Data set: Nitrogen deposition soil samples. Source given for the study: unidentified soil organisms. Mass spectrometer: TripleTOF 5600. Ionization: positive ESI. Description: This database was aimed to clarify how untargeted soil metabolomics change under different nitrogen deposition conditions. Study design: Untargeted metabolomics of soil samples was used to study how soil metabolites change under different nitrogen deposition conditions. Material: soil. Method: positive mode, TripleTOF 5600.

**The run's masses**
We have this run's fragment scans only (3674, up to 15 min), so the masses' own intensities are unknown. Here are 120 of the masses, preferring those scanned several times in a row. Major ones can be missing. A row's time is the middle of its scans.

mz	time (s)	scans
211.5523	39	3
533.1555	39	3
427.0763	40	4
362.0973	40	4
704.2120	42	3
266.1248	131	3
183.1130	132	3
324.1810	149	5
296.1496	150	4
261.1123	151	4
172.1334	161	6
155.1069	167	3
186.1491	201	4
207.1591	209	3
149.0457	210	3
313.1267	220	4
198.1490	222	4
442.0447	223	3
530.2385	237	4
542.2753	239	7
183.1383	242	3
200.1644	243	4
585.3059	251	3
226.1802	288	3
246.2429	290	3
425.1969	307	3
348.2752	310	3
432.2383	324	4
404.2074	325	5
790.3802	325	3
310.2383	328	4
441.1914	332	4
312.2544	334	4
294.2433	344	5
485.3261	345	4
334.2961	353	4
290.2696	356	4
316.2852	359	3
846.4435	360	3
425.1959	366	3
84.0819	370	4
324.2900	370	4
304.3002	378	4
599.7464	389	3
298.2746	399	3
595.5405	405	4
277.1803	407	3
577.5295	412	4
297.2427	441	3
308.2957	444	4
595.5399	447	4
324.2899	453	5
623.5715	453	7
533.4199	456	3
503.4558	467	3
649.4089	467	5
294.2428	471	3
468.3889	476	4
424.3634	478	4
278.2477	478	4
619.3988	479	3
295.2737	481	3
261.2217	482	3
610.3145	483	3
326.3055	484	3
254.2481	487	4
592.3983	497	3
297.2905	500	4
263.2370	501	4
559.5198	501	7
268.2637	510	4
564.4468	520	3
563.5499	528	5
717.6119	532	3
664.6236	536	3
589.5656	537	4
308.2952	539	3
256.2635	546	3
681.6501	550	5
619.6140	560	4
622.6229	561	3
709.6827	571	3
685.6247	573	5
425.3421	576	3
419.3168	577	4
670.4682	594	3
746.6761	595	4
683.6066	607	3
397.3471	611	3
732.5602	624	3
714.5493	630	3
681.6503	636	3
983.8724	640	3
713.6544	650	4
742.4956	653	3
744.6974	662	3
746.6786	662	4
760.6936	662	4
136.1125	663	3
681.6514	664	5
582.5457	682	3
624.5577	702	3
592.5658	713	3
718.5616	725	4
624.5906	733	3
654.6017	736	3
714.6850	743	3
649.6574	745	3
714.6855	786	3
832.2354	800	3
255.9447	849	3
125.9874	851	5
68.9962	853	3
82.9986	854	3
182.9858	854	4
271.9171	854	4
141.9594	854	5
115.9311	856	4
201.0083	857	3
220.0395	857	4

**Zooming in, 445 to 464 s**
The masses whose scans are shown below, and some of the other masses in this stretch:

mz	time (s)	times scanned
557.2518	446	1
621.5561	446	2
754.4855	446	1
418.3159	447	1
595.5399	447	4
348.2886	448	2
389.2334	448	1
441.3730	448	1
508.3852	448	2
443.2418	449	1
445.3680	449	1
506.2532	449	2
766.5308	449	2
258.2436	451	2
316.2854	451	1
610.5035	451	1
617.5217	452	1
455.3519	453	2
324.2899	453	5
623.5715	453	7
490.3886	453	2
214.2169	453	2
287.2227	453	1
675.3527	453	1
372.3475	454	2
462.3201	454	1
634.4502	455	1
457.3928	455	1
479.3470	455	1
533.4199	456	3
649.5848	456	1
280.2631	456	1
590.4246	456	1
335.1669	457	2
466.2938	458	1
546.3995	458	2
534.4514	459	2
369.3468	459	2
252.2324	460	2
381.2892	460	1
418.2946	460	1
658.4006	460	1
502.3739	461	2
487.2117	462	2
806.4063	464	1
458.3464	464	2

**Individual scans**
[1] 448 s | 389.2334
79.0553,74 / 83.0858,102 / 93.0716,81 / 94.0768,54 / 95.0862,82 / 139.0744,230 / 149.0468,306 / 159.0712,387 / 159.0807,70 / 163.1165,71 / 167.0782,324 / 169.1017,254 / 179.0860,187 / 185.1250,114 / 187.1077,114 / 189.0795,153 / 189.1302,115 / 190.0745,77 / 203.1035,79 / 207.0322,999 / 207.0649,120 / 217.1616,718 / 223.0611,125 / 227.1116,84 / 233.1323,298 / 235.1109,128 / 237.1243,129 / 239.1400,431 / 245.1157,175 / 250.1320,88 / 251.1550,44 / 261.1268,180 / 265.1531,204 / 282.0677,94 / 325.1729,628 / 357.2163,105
Low-mass fragments fit 95.0862 C7H11+, 93.0716 C7H9+, 83.0858 C6H11+, 79.0553 C6H7+.

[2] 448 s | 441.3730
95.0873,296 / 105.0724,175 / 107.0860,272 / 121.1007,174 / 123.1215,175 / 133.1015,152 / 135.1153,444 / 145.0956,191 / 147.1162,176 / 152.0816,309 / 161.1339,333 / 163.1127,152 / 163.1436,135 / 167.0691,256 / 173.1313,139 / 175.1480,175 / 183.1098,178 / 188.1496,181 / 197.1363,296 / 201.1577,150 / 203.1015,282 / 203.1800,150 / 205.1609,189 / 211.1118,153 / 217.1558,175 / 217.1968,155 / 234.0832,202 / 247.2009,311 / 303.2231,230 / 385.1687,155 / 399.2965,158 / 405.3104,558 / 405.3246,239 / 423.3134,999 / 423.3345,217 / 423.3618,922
Best ion formula, uncertain: C30H49O2+. Much of the strong signal is not assigned to this ion.

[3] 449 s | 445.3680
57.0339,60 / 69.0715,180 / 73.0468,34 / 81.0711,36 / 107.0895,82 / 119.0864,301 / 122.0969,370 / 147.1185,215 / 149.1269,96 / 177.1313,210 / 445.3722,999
Low-mass fragments fit 122.0969 C8H12N+, 119.0864 C9H11+, 81.0711 C6H9+, 69.0715 C5H9+, 57.0339 C3H5O+.

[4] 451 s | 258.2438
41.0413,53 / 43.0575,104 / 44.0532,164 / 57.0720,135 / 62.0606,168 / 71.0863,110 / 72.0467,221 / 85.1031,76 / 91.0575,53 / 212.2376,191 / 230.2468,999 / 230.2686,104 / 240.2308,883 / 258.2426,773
Ion C15H32NO2+, likely [M+H]+ of C15H31NO2; structure open. Estimated probability 0.91. Class: Carboxylic acids and derivatives.
Peaks: 62.0606 C2H8NO+ loss of C13H24O; 71.0863 C5H11+ loss of C10H21NO2; 212.2376 C14H30N+ loss of CH2O2; 230.2468 C14H32NO+ loss of CO; 240.2308 C15H30NO+ loss of H2O; 258.2426 C15H32NO2+ (precursor)
Candidates for C15H31NO2 [M+H]+, with the chance of each: CCCCCCCCCCCCN(C=O)CCO (in silico), p=0.20; none of these, p=0.80

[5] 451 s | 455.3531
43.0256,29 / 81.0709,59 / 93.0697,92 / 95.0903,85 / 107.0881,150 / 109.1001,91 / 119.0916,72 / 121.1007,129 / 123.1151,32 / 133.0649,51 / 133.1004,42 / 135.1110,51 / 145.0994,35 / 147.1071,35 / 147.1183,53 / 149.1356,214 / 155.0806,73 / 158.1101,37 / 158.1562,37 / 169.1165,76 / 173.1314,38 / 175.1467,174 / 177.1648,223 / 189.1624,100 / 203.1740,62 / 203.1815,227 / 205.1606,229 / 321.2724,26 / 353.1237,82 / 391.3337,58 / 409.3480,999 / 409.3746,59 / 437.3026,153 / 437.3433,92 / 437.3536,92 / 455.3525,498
The ion is C30H47O3+. Estimated probability 1.00. Class: Prenol lipids.
Peaks: 81.0709 C6H9+; 93.0697 C7H9+; 109.1001 C8H13+; 121.1007 C9H13+; 133.0649 C9H9O+; 133.1004 C10H13+; 147.1183 C11H15+; 177.1648 C13H21+; 203.1815 C15H23+; 205.1606 C14H21O+; 391.3337 C29H43+ loss of CH2O2 + H2O; 409.3480 C29H45O+ loss of CH2O2; 437.3433 C30H45O2+ loss of H2O; 455.3525 C30H47O3+ (precursor)

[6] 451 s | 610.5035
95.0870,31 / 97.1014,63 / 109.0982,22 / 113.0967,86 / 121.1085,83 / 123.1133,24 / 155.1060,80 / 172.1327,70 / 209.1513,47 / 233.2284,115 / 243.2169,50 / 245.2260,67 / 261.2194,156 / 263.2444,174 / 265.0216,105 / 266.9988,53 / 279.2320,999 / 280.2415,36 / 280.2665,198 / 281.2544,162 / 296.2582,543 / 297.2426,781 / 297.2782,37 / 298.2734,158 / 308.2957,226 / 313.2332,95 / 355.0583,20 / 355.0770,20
Best ion formula, uncertain: C36H68NO6+. This ion alone may not settle the call. Estimated probability 0.80.
Peaks: 97.1014 C7H13+; 113.0967 C7H13O+; 155.1060 C9H15O2+; 172.1327 C9H18NO2+; 233.2284 C17H29+; 245.2260 C18H29+; 279.2320 C18H31O2+; 280.2665 C18H34NO+; 296.2582 C18H34NO2+; 297.2426 C18H33O3+; 298.2734 C18H36NO2+; 308.2957 C20H38NO+

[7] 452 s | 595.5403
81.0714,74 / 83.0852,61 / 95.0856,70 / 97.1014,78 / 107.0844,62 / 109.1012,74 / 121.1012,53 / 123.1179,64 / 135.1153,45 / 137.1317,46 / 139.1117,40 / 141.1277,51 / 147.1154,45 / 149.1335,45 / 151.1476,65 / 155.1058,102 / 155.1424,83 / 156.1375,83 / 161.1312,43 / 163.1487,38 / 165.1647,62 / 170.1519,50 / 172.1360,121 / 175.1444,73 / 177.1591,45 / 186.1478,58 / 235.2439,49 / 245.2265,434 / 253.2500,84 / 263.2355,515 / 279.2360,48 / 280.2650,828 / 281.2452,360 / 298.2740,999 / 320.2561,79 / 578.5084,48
The ion is C36H71N2O4+. Estimated probability 0.99.
Peaks: 81.0714 C6H9+; 83.0852 C6H11+; 95.0856 C7H11+; 97.1014 C7H13+; 107.0844 C8H11+; 109.1012 C8H13+; 121.1012 C9H13+; 123.1179 C9H15+; 137.1317 C10H17+; 139.1117 C9H15O+; 141.1277 C9H17O+; 149.1335 C11H17+; 151.1476 C11H19+; 155.1058 C9H15O2+; 155.1424 C10H19O+; 156.1375 C9H18NO+; 165.1647 C12H21+; 175.1444 C8H19N2O2+; 177.1591 C8H21N2O2+; 186.1478 C10H20NO2+; 235.2439 C17H31+; 245.2265 C18H29+; 280.2650 C18H34NO+; 298.2740 C18H36NO2+

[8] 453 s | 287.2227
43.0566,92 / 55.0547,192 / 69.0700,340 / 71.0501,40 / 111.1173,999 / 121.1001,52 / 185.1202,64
[M+H]+ of C16H30O4: 2,2,4-Trimethyl-1,3-pentadienol diisobutyrate, CC(C)C(=O)OCC(C)(C)C(OC(=O)C(C)C)C(C)C. Estimated probability 0.91. Class: Carboxylic acids and derivatives.
Peaks: 55.0547 C4H7+; 69.0700 C5H9+; 111.1173 C8H15+ loss of C8H16O4; 121.1001 C9H13+
Candidates for C16H30O4 [M+H]+, with the chance of each: 2,2,4-Trimethyl-1,3-pentadienol diisobutyrate, CC(C)C(=O)OCC(C)(C)C(OC(=O)C(C)C)C(C)C, p=0.91; none of these, p=0.09

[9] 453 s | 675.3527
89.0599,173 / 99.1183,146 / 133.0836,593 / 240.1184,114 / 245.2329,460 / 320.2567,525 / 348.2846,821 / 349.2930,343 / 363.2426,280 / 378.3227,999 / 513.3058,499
Low-mass fragments fit 99.1183 C7H15+, 89.0599 C4H9O2+.

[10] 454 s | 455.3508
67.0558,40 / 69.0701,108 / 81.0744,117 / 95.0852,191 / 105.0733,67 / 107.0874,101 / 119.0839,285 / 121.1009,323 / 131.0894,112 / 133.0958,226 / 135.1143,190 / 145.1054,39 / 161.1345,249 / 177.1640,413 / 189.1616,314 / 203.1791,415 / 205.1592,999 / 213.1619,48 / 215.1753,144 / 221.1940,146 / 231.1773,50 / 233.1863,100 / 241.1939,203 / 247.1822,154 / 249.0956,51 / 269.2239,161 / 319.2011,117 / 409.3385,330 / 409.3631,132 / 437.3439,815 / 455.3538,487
The ion is C30H47O3+. Estimated probability 0.97. Class: Prenol lipids.
Peaks: 67.0558 C5H7+; 69.0701 C5H9+; 95.0852 C7H11+; 121.1009 C9H13+; 177.1640 C13H21+; 203.1791 C15H23+; 205.1592 C14H21O+; 241.1939 C18H25+; 437.3439 C30H45O2+ loss of H2O; 455.3538 C30H47O3+ (precursor)

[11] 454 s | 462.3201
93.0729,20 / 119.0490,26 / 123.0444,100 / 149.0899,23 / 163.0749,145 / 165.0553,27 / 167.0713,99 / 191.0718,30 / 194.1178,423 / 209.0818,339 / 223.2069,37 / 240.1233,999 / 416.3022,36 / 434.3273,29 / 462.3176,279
[M+H]+ of C27H43NO5, probably CCCCCC1CCC(C)CCCCC(=O)N(C)C(Cc2ccc(OCCO)cc2)C(=O)O1. Estimated probability 0.71.
Peaks: 123.0444 C7H7O2+; 163.0749 C10H11O2+; 167.0713 C9H11O3+; 194.1178 C11H16NO2+; 209.0818 C11H13O4+; 240.1233 C12H18NO4+; 462.3176 C27H44NO5+ (precursor)
Candidates for C27H43NO5 [M+H]+, with the chance of each: CCCCCC1CCC(C)CCCCC(=O)N(C)C(Cc2ccc(OCCO)cc2)C(=O)O1, p=0.71; none of these, p=0.29

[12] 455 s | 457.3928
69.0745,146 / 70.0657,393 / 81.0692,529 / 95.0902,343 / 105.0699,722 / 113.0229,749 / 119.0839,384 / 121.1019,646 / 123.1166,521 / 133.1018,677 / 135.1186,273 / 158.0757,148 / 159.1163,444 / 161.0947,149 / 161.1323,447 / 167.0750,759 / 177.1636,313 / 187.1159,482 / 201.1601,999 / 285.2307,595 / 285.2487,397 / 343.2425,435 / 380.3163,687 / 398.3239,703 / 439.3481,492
Low-mass fragments fit 135.1186 C10H15+, 133.1018 C10H13+, 121.1019 C9H13+, 70.0657 C4H8N+.

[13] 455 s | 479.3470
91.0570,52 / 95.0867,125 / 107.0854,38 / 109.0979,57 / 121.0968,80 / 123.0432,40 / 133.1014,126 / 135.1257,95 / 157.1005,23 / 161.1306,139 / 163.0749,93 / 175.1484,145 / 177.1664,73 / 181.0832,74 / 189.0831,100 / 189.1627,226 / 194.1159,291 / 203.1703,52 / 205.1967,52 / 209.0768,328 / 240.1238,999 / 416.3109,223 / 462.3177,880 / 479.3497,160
Elutes with scan 11, and together they fit one molecule, C27H43NO5, as [M+H]+ there and [M+NH4]+ here. [M+NH4]+ of C27H43NO5; best candidate, uncertain: CCCCCC1CCC(C)CCCCC(=O)N(C)C(Cc2ccc(OCCO)cc2)C(=O)O1. Estimated probability 0.52.
Peaks: 95.0867 C7H11+; 121.0968 C4H13N2O2+; 123.0432 C7H7O2+; 133.1014 C10H13+; 163.0749 C10H11O2+; 175.1484 C13H19+; 181.0832 C5H13N2O5+; 189.1627 C14H21+; 205.1967 C15H25+; 240.1238 C12H18NO4+; 479.3497 C27H47N2O5+ (precursor)
Candidates for C27H43NO5 [M+NH4]+, with the chance of each: CCCCCC1CCC(C)CCCCC(=O)N(C)C(Cc2ccc(OCCO)cc2)C(=O)O1, p=0.52; none of these, p=0.48

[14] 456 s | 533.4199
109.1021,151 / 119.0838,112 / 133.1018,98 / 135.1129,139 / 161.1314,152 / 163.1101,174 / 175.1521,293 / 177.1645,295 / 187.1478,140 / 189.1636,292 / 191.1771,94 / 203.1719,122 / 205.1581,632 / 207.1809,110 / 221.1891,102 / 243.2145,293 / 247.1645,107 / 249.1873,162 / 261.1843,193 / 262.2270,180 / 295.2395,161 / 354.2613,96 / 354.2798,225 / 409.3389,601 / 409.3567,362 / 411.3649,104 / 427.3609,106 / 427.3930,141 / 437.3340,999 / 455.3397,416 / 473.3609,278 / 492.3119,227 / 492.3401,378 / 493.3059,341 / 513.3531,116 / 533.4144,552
Low-mass fragments fit 133.1018 C10H13+, 109.1021 C8H13+.

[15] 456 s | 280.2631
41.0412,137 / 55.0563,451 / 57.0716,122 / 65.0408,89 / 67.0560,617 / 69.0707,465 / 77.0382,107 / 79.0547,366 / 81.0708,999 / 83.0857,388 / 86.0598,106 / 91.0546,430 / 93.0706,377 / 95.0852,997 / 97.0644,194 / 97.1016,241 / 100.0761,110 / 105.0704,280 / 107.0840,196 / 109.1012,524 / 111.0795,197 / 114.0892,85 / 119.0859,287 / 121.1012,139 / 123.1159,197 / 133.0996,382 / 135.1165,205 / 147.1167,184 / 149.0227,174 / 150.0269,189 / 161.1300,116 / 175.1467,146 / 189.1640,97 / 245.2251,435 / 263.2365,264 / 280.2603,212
The ion is C18H34NO+. Estimated probability 1.00. Class: Fatty Acyls.
Peaks: 57.0716 C4H9+; 69.0707 C5H9+; 77.0382 C6H5+; 79.0547 C6H7+; 81.0708 C6H9+ loss of C12H25NO; 83.0857 C6H11+ loss of C12H23NO; 86.0598 C4H8NO+ loss of C14H26; 91.0546 C7H7+; 93.0706 C7H9+ loss of C11H25NO; 95.0852 C7H11+ loss of C11H23NO; 97.0644 C6H9O+ loss of C12H25N; 97.1016 C7H13+ loss of C11H21NO; 100.0761 C5H10NO+ loss of C13H24; 105.0704 C8H9+; 109.1012 C8H13+ loss of C10H21NO; 111.0795 C7H11O+ loss of C11H23N; 119.0859 C9H11+; 121.1012 C9H13+ loss of C9H21NO; 123.1159 C9H15+ loss of C9H19NO; 135.1165 C10H15+ loss of C8H19NO; 147.1167 C11H15+; 245.2251 C18H29+ loss of H2O + NH3; 263.2365 C18H31O+ loss of NH3

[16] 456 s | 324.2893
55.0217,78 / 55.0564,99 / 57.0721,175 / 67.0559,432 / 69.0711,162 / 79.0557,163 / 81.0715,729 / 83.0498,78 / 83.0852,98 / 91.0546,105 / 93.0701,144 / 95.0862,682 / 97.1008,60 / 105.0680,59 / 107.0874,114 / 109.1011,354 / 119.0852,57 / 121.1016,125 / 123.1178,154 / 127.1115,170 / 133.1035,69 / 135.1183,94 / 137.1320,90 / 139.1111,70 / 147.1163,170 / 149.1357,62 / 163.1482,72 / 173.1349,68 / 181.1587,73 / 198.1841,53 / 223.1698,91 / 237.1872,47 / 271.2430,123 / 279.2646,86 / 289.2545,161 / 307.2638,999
The ion is C20H38NO2+. Estimated probability 1.00.
Peaks: 67.0559 C5H7+; 69.0711 C5H9+; 79.0557 C6H7+; 81.0715 C6H9+; 83.0498 C5H7O+; 83.0852 C6H11+; 91.0546 C7H7+; 93.0701 C7H9+; 95.0862 C7H11+; 97.1008 C7H13+; 109.1011 C8H13+; 119.0852 C9H11+; 121.1016 C9H13+; 123.1178 C9H15+; 127.1115 C8H15O+ loss of C12H23NO; 135.1183 C10H15+ loss of C10H23NO2; 137.1320 C10H17+ loss of C10H21NO2; 139.1111 C9H15O+ loss of C11H23NO; 147.1163 C11H15+; 163.1482 C12H19+ loss of C8H19NO2; 181.1587 C12H21O+ loss of C8H17NO; 198.1841 C12H24NO+ loss of C8H14O; 223.1698 C14H23O2+ loss of C6H15N; 237.1872 C15H25O2+ loss of C5H13N; 271.2430 C20H31+ loss of 2 H2O + NH3; 289.2545 C20H33O+ loss of H2O + NH3; 307.2638 C20H35O2+ loss of NH3

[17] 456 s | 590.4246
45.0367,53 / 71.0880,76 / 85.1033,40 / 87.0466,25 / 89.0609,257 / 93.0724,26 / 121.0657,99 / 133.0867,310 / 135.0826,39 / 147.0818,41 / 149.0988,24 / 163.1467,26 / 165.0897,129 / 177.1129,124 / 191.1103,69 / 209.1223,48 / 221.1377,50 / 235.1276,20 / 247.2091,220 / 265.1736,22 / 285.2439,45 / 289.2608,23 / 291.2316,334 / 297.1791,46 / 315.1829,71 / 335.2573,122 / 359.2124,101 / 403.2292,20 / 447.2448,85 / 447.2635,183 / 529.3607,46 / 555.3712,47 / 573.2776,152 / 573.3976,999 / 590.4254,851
Ion C31H60NO9+, likely [M+NH4]+ of C31H56O9; structure open. Estimated probability 0.75.
Peaks: 121.0657 C8H9O+; 147.0818 C10H11O+; 285.2439 C17H33O3+; 291.2316 C19H31O2+; 315.1829 C16H27O6+; 447.2635 C22H39O9+ loss of C9H21N; 573.3976 C31H57O9+ loss of NH3; 590.4254 C31H60NO9+ (precursor)
Candidates for C31H56O9 [M+NH4]+, with the chance of each: CCCCCCC(C)(C)c1ccc(OCCOCCOCCOCCOCCOCCOCCOCCO)cc1, p=0.19; CCCCCCCCCc1ccc(OCCOCCOCCOCCOCCOCCOCCOCCO)cc1, p=0.18; none of these, p=0.63

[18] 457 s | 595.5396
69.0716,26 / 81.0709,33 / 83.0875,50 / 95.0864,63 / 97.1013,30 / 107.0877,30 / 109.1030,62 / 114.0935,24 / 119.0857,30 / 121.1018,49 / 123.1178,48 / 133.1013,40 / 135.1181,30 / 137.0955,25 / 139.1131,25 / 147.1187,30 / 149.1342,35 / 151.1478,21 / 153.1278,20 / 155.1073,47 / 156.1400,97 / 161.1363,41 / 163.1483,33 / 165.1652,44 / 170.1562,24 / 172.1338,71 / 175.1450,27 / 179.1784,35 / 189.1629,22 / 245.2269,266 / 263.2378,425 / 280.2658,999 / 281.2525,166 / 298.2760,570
The ion is C36H71N2O4+. Estimated probability 0.99.
Peaks: 95.0864 C7H11+; 109.1030 C8H13+; 121.1018 C9H13+; 123.1178 C9H15+; 155.1073 C9H15O2+; 156.1400 C9H18NO+; 165.1652 C12H21+; 172.1338 C9H18NO2+; 245.2269 C18H29+; 263.2378 C18H31O+; 280.2658 C18H34NO+; 298.2760 C18H36NO2+

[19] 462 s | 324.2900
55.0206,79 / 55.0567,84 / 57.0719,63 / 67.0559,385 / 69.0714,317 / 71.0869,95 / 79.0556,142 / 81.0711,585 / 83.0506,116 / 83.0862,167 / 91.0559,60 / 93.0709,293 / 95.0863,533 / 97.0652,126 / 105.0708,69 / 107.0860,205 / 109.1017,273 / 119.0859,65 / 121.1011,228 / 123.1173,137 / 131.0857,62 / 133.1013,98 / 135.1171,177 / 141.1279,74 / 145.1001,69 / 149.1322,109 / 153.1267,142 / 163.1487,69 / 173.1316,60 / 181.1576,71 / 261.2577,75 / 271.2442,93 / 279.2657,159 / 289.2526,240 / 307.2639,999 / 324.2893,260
The ion is C20H38NO2+. Estimated probability 1.00.
Peaks: 67.0559 C5H7+; 69.0714 C5H9+; 71.0869 C5H11+; 79.0556 C6H7+; 81.0711 C6H9+; 83.0506 C5H7O+; 83.0862 C6H11+; 91.0559 C7H7+; 93.0709 C7H9+; 95.0863 C7H11+; 97.0652 C6H9O+; 105.0708 C8H9+; 107.0860 C8H11+; 109.1017 C8H13+; 119.0859 C9H11+; 121.1011 C9H13+; 123.1173 C9H15+; 131.0857 C10H11+; 133.1013 C10H13+; 135.1171 C10H15+ loss of C10H23NO2; 141.1279 C9H17O+ loss of C11H21NO; 145.1001 C11H13+; 149.1322 C11H17+ loss of C9H21NO2; 153.1267 C10H17O+ loss of C10H21NO; 163.1487 C12H19+ loss of C8H19NO2; 173.1316 C13H17+; 181.1576 C12H21O+ loss of C8H17NO; 261.2577 C19H33+ loss of CH5NO2; 271.2442 C20H31+ loss of 2 H2O + NH3; 289.2526 C20H33O+ loss of H2O + NH3; 307.2639 C20H35O2+ loss of NH3; 324.2893 C20H38NO2+ (precursor)

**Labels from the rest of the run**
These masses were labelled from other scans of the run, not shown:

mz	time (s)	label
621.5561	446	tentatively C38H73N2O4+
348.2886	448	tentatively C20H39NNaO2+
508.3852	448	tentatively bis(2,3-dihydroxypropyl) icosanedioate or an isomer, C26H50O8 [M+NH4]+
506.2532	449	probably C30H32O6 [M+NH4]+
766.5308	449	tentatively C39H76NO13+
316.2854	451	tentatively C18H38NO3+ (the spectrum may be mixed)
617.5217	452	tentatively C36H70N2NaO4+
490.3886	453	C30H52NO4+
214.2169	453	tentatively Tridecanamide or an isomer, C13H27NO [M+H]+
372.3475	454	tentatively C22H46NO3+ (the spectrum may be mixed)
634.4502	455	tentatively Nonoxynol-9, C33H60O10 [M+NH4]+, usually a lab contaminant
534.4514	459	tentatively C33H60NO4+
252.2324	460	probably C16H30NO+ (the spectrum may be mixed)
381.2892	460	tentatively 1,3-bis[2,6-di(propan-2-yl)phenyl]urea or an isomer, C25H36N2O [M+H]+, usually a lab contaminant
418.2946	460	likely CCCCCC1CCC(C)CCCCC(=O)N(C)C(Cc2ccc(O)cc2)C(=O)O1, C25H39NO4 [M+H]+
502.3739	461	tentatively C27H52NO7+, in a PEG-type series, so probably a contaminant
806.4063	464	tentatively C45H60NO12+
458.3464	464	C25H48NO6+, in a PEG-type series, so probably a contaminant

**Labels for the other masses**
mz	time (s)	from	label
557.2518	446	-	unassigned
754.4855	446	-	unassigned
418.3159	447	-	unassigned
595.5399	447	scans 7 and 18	C36H71N2O4+
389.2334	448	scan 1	unassigned
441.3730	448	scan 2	tentatively C30H49O2+ (the spectrum may be mixed)
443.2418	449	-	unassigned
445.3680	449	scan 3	unassigned
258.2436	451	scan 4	probably C15H31NO2 [M+H]+
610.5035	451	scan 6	tentatively C36H68NO6+
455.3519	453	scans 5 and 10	C30H47O3+
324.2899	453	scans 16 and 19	C20H38NO2+
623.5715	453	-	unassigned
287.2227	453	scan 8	2,2,4-Trimethyl-1,3-pentadienol diisobutyrate, C16H30O4 [M+H]+, usually a lab contaminant
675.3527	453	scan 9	unassigned
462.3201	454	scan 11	likely CCCCCC1CCC(C)CCCCC(=O)N(C)C(Cc2ccc(OCCO)cc2)C(=O)O1, C27H43NO5 [M+H]+
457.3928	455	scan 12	unassigned
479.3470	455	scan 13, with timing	probably [M+NH4]+ of the molecule that gives 462.3201 (C27H43NO5)
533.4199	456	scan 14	unassigned
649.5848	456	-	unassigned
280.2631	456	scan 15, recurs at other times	C18H34NO+ (perhaps background, or a peak's tail)
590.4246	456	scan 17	probably C31H56O9 [M+NH4]+, in a PEG-type series, so probably a contaminant
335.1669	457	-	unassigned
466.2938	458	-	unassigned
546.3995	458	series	probably a PEG-type polymer or detergent, in a series 44.026 Da apart in neutral mass
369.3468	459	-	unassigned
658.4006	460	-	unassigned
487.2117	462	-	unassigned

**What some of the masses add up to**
- At 454 s, 2 masses probably come from one molecule, likely CCCCCC1CCC(C)CCCCC(=O)N(C)C(Cc2ccc(OCCO)cc2)C(=O)O1 (C27H43NO5): 462.3201 [M+H]+ and 479.3470 [M+NH4]+.